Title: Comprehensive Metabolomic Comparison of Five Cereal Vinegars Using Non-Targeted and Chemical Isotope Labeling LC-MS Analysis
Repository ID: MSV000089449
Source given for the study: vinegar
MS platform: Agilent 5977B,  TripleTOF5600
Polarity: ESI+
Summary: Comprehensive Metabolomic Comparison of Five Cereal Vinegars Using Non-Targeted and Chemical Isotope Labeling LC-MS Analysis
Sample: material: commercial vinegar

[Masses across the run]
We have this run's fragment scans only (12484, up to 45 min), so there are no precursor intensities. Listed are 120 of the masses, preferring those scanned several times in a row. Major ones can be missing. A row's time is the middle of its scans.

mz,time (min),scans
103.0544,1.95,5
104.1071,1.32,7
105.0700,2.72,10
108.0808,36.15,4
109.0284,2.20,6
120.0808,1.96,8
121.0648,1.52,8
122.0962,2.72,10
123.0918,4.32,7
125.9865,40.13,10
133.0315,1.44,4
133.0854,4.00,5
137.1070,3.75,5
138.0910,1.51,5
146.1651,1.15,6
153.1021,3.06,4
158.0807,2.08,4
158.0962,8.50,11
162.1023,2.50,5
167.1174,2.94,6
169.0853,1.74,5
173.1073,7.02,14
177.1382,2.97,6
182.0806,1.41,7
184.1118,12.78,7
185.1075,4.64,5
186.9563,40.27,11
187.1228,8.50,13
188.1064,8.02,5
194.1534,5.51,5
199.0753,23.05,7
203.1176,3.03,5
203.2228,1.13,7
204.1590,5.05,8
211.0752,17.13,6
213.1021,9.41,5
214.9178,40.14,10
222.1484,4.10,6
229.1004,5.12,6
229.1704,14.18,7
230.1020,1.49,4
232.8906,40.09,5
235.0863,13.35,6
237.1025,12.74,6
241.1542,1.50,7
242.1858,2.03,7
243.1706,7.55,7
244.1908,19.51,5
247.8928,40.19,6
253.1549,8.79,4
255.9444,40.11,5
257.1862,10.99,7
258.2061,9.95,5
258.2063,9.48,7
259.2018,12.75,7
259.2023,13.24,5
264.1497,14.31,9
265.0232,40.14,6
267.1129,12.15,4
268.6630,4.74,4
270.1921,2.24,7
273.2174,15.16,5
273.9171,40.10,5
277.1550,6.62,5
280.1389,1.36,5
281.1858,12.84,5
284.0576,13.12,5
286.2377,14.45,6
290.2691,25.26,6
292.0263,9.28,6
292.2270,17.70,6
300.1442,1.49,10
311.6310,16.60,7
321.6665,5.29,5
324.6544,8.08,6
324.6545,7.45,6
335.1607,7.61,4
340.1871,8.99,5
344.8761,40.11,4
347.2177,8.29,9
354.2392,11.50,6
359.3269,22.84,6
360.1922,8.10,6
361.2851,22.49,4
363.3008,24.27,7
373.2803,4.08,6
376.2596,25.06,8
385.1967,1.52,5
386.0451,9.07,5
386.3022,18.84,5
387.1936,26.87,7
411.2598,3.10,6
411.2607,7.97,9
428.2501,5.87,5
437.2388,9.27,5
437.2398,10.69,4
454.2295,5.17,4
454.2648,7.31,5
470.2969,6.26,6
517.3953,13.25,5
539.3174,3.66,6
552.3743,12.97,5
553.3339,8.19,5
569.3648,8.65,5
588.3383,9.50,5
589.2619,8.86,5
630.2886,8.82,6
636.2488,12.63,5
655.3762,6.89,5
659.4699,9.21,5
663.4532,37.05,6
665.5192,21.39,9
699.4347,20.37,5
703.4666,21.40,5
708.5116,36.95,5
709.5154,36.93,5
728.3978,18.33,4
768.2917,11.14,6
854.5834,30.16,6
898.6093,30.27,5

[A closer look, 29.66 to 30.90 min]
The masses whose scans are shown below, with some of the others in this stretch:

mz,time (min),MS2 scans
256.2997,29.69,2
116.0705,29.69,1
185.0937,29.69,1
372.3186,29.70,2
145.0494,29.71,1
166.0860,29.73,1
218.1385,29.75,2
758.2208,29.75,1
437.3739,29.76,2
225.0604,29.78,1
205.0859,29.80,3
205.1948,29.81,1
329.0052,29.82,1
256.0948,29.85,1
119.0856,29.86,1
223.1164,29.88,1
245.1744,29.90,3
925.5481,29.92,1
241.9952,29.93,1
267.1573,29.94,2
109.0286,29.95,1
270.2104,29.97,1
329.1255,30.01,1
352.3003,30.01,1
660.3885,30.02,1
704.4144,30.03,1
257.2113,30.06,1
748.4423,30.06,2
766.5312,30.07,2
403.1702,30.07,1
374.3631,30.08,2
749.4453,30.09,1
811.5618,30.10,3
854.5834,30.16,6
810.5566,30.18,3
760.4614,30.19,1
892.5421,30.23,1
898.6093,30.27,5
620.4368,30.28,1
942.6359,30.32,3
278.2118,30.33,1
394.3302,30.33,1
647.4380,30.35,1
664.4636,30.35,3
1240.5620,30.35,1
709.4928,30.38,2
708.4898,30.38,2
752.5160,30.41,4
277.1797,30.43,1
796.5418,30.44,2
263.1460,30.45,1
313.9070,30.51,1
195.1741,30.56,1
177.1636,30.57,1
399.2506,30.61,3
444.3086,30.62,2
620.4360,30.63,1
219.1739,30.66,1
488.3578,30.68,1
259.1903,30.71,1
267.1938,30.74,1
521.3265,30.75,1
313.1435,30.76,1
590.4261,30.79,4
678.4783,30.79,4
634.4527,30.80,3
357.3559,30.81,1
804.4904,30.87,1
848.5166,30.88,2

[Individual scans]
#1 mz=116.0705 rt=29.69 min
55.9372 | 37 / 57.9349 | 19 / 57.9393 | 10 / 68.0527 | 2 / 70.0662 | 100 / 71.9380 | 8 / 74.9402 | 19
Losses from the precursor: CH2O2 to 70.0662. [M+H]+ of C5H9NO2; probably Proline, O=C(O)C1CCCN1 or a near isomer. Likely class: Carboxylic acids and derivatives.
Candidates for C5H9NO2 [M+H]+, with the chance of each:
- Proline, O=C(O)C1CCCN1: 43%
- none of these: 57%

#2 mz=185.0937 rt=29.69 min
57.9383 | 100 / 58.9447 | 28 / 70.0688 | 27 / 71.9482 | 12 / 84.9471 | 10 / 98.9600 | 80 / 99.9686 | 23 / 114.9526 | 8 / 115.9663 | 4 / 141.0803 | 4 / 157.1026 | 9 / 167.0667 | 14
Reads as inorganic or metal-containing ion.

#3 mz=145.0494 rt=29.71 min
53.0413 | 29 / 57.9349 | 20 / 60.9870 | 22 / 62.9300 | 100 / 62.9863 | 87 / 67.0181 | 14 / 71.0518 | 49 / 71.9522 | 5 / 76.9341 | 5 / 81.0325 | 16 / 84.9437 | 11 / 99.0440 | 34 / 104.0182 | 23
Losses from the precursor: CH2O2 to 99.0440, CH2O2 + H2O to 81.0325. Peaks explained: 99.0440 C5H7O2+, 81.0325 C5H5O+, 67.0181 C4H3O+. Ion formula C6H9O4+; adduct and structure open. Some main peaks are unassigned, so the spectrum may be mixed.

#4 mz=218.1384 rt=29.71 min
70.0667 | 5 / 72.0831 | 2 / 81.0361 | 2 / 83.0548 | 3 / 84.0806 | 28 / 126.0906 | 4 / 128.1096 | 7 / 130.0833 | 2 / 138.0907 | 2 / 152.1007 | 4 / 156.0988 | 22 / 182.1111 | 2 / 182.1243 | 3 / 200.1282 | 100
Ion formula C10H20NO4+; adduct and structure open. Another ion of the same compound would help confirm this.

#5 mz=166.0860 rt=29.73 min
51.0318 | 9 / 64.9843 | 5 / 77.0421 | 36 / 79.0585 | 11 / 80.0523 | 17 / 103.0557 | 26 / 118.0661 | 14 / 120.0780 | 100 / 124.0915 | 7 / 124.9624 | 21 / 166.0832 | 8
Ion formula probably C9H12NO2+. The call may need more than this one scan.

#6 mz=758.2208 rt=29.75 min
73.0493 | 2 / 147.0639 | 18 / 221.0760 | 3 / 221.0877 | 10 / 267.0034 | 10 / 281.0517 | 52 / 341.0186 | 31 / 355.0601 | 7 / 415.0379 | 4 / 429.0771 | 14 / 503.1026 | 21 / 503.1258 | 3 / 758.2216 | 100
Reads as siloxane background ion.

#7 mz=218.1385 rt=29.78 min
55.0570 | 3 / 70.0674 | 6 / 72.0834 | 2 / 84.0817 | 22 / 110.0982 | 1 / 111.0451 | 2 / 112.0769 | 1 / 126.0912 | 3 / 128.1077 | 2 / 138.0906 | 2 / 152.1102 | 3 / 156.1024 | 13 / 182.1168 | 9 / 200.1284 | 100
Assigned product ions: 200.1284 C10H18NO3+, 84.0817 C5H10N+. Ion formula C10H20NO4+; adduct and structure open.

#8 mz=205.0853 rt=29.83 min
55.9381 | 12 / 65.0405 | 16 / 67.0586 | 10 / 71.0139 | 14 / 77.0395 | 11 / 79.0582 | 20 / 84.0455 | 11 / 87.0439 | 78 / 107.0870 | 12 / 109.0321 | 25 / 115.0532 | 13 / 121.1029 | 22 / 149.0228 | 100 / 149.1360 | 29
Ion formula C12H13O3+; adduct and structure open.

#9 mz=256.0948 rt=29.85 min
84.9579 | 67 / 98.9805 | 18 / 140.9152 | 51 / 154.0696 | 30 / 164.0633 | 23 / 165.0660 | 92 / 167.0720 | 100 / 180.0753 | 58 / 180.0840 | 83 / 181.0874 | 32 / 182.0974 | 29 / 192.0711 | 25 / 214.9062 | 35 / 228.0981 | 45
Ion formula probably C10H19KNO4+. Another ion of the same compound would help confirm this.

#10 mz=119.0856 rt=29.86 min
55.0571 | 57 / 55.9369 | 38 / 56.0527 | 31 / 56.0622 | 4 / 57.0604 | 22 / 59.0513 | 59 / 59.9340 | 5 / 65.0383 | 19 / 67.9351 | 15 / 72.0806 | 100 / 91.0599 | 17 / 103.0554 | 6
Small ions: 103.0554 C8H7+, 65.0383 C5H5+.

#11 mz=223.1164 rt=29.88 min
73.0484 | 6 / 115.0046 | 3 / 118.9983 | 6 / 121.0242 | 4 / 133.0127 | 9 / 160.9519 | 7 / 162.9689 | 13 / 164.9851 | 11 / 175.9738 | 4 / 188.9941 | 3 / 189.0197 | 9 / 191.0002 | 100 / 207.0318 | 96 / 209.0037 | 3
Reads as siloxane background ion.

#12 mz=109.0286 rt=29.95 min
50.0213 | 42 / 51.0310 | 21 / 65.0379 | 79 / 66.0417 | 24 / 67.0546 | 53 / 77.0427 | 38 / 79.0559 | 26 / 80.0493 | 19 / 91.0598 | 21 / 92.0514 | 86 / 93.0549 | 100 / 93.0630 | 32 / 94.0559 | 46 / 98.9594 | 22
Losses from the precursor: CO2 to 65.0379.

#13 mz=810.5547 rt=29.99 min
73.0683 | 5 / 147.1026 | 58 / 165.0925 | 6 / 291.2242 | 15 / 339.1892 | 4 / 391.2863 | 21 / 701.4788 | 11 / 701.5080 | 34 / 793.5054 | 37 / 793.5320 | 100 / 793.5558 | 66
Losses from the precursor: NH3 to 793.5320. Ion formula probably C41H80NO14+. This scan alone may not settle the call.

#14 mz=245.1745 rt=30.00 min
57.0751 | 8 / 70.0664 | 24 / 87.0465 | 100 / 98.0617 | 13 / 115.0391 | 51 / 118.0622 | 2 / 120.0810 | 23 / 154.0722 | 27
Small ions: 120.0810 C8H10N+, 115.0391 C5H7O3+, 70.0664 C4H8N+.

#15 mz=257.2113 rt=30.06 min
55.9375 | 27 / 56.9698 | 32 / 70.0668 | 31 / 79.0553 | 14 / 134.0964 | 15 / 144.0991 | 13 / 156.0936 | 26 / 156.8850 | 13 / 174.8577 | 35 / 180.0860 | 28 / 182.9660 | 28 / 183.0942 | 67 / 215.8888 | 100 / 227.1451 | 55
No confident match or formula.

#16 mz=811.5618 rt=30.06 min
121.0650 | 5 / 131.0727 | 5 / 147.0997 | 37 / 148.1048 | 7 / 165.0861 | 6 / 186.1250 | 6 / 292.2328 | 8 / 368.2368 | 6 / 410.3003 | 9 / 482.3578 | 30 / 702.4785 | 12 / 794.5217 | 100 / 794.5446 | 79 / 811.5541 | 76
Ion formula probably C41H80NO14+. What was isolated is the M+1 isotope of that ion.

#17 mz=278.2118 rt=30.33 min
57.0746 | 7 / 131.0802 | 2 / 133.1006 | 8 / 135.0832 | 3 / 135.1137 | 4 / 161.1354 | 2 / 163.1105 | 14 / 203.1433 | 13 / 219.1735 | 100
Ion formula C17H28NO2+; adduct and structure open. Likely class: Benzene and substituted derivatives.

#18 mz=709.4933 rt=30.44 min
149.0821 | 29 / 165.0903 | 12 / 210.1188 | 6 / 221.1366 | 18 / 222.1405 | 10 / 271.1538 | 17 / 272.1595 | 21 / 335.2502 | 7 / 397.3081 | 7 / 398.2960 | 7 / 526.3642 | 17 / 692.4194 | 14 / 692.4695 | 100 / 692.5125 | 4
Losses from the precursor: NH3 to 692.4695. Ion C36H70NO12+, likely [M+NH4]+ of C36H66O12; structure open. What was isolated is the M+1 isotope of that ion.

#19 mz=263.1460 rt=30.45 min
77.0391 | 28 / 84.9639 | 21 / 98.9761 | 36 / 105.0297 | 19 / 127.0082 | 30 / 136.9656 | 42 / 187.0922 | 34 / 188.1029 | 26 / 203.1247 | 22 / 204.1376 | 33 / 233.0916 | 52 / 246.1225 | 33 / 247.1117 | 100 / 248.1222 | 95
Losses from the precursor: C2H4O2 to 203.1247. Small ions: 77.0391 C6H5+.

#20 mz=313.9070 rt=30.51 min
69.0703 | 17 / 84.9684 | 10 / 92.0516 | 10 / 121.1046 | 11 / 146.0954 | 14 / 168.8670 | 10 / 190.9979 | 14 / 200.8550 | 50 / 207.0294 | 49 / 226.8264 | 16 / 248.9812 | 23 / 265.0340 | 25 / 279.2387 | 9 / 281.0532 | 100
Small ions: 69.0703 C5H9+.

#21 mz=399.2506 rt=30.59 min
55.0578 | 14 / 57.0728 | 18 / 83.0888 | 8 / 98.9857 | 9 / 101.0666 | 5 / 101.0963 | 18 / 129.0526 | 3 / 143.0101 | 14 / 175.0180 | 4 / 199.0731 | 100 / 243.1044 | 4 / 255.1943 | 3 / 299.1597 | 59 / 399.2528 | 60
Ion formula C18H40O7P+; adduct and structure open. Likely class: Organic phosphoric acids and derivatives.

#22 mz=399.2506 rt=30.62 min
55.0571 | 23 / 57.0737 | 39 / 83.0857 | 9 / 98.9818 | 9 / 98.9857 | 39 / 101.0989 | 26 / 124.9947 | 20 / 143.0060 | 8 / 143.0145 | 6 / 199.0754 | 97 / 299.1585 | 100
Tri(butoxyethyl)phosphate, C18H39O7P, [M+H]+, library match (level 2). SMILES CCCCOCCOP(=O)(OCCOCCCC)OCCOCCCC. Belongs to Organic acids and derivatives / Organic phosphoric acids and derivatives.

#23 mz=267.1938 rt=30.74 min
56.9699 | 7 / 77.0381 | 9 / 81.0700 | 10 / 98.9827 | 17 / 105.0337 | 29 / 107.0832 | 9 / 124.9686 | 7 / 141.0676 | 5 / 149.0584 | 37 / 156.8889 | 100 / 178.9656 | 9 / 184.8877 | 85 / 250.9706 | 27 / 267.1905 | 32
Small ions: 81.0700 C6H9+, 77.0381 C6H5+.

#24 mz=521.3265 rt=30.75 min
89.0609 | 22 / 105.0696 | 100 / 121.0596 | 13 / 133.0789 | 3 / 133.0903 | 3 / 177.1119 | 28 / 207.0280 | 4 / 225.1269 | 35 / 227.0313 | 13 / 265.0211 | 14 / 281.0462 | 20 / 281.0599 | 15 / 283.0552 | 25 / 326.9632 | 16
Small ions: 105.0696 C8H9+, 89.0609 C4H9O2+.

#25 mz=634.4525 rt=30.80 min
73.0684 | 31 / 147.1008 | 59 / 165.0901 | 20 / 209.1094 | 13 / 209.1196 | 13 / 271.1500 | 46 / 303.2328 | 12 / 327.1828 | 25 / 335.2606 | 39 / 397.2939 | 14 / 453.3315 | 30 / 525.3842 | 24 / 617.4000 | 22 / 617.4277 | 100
Ion formula C33H64NO10+; adduct and structure open.

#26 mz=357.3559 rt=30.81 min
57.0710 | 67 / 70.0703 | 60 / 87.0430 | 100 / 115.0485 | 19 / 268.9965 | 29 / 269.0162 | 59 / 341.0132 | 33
Small ions: 87.0430 C4H7O2+, 57.0710 C4H9+.

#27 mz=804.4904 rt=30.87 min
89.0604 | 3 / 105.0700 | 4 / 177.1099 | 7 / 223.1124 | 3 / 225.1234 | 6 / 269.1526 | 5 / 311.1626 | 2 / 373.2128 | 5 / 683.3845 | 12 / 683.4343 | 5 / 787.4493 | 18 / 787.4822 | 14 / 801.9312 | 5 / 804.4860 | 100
Small ions: 105.0700 C8H9+, 89.0604 C4H9O2+.

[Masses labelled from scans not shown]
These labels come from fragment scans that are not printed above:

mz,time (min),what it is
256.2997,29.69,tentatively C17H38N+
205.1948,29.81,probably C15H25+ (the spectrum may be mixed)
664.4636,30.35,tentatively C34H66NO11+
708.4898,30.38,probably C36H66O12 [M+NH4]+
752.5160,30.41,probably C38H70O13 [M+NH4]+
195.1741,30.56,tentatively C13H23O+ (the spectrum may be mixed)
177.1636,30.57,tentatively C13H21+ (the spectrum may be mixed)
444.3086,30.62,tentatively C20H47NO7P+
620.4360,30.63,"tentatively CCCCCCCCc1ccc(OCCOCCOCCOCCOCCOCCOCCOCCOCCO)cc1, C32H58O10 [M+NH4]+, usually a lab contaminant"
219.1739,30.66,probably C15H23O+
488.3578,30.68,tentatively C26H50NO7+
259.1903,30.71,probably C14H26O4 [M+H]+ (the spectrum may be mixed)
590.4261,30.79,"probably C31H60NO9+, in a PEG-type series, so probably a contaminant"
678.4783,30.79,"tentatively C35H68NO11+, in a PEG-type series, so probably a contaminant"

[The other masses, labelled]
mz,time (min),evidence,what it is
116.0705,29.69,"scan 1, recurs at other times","likely Proline or an isomer, C5H9NO2 [M+H]+ (perhaps background, or a peak's tail)"
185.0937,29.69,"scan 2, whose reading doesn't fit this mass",unassigned
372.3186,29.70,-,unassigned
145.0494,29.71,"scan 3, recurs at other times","probably C6H9O4+ (the spectrum may be mixed) (perhaps background, or a peak's tail)"
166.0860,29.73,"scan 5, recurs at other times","tentatively C9H12NO2+ (perhaps background, or a peak's tail)"
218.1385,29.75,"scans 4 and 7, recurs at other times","probably C10H20NO4+ (perhaps background, or a peak's tail)"
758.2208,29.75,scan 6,probably a siloxane background ion
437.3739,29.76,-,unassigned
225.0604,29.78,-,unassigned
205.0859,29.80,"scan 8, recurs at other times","C12H13O3+ (perhaps background, or a peak's tail)"
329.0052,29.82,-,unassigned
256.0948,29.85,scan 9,tentatively C10H19KNO4+
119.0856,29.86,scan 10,unassigned
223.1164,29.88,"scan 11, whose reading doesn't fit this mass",unassigned
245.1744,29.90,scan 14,unassigned
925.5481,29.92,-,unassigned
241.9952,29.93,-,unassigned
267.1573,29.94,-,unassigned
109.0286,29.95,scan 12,unassigned
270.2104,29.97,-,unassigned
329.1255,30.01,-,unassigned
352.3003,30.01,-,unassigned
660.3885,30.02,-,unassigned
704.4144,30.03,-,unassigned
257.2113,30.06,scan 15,unassigned
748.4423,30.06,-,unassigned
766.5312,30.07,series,"probably an ethoxylated polymer, in a series 44.026 Da apart in neutral mass"
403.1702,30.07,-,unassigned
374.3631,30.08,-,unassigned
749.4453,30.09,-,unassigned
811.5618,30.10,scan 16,perhaps an isotope peak of C41H80NO14+
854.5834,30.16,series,"probably an ethoxylated polymer, in a series 44.026 Da apart in neutral mass"
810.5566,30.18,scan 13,"tentatively C41H80NO14+, in a PEG-type series, so probably a contaminant"
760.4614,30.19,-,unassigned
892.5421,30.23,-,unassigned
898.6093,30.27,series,"probably an ethoxylated polymer, in a series 44.026 Da apart in neutral mass"
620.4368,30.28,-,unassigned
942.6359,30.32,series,"probably an ethoxylated polymer, in a series 44.026 Da apart in neutral mass"
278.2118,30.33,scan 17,C17H28NO2+
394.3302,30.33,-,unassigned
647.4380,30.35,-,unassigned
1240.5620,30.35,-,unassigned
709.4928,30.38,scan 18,perhaps an isotope peak of C36H70NO12+
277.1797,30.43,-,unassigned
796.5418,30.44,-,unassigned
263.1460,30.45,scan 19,unassigned
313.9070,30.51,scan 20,unassigned
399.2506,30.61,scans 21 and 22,"putatively Tri(butoxyethyl)phosphate, C18H39O7P [M+H]+, usually a lab contaminant"
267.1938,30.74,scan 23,unassigned
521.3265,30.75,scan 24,unassigned
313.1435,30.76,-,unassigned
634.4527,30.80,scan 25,"C33H64NO10+, in a PEG-type series, so probably a contaminant"
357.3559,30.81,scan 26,unassigned
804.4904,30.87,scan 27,unassigned
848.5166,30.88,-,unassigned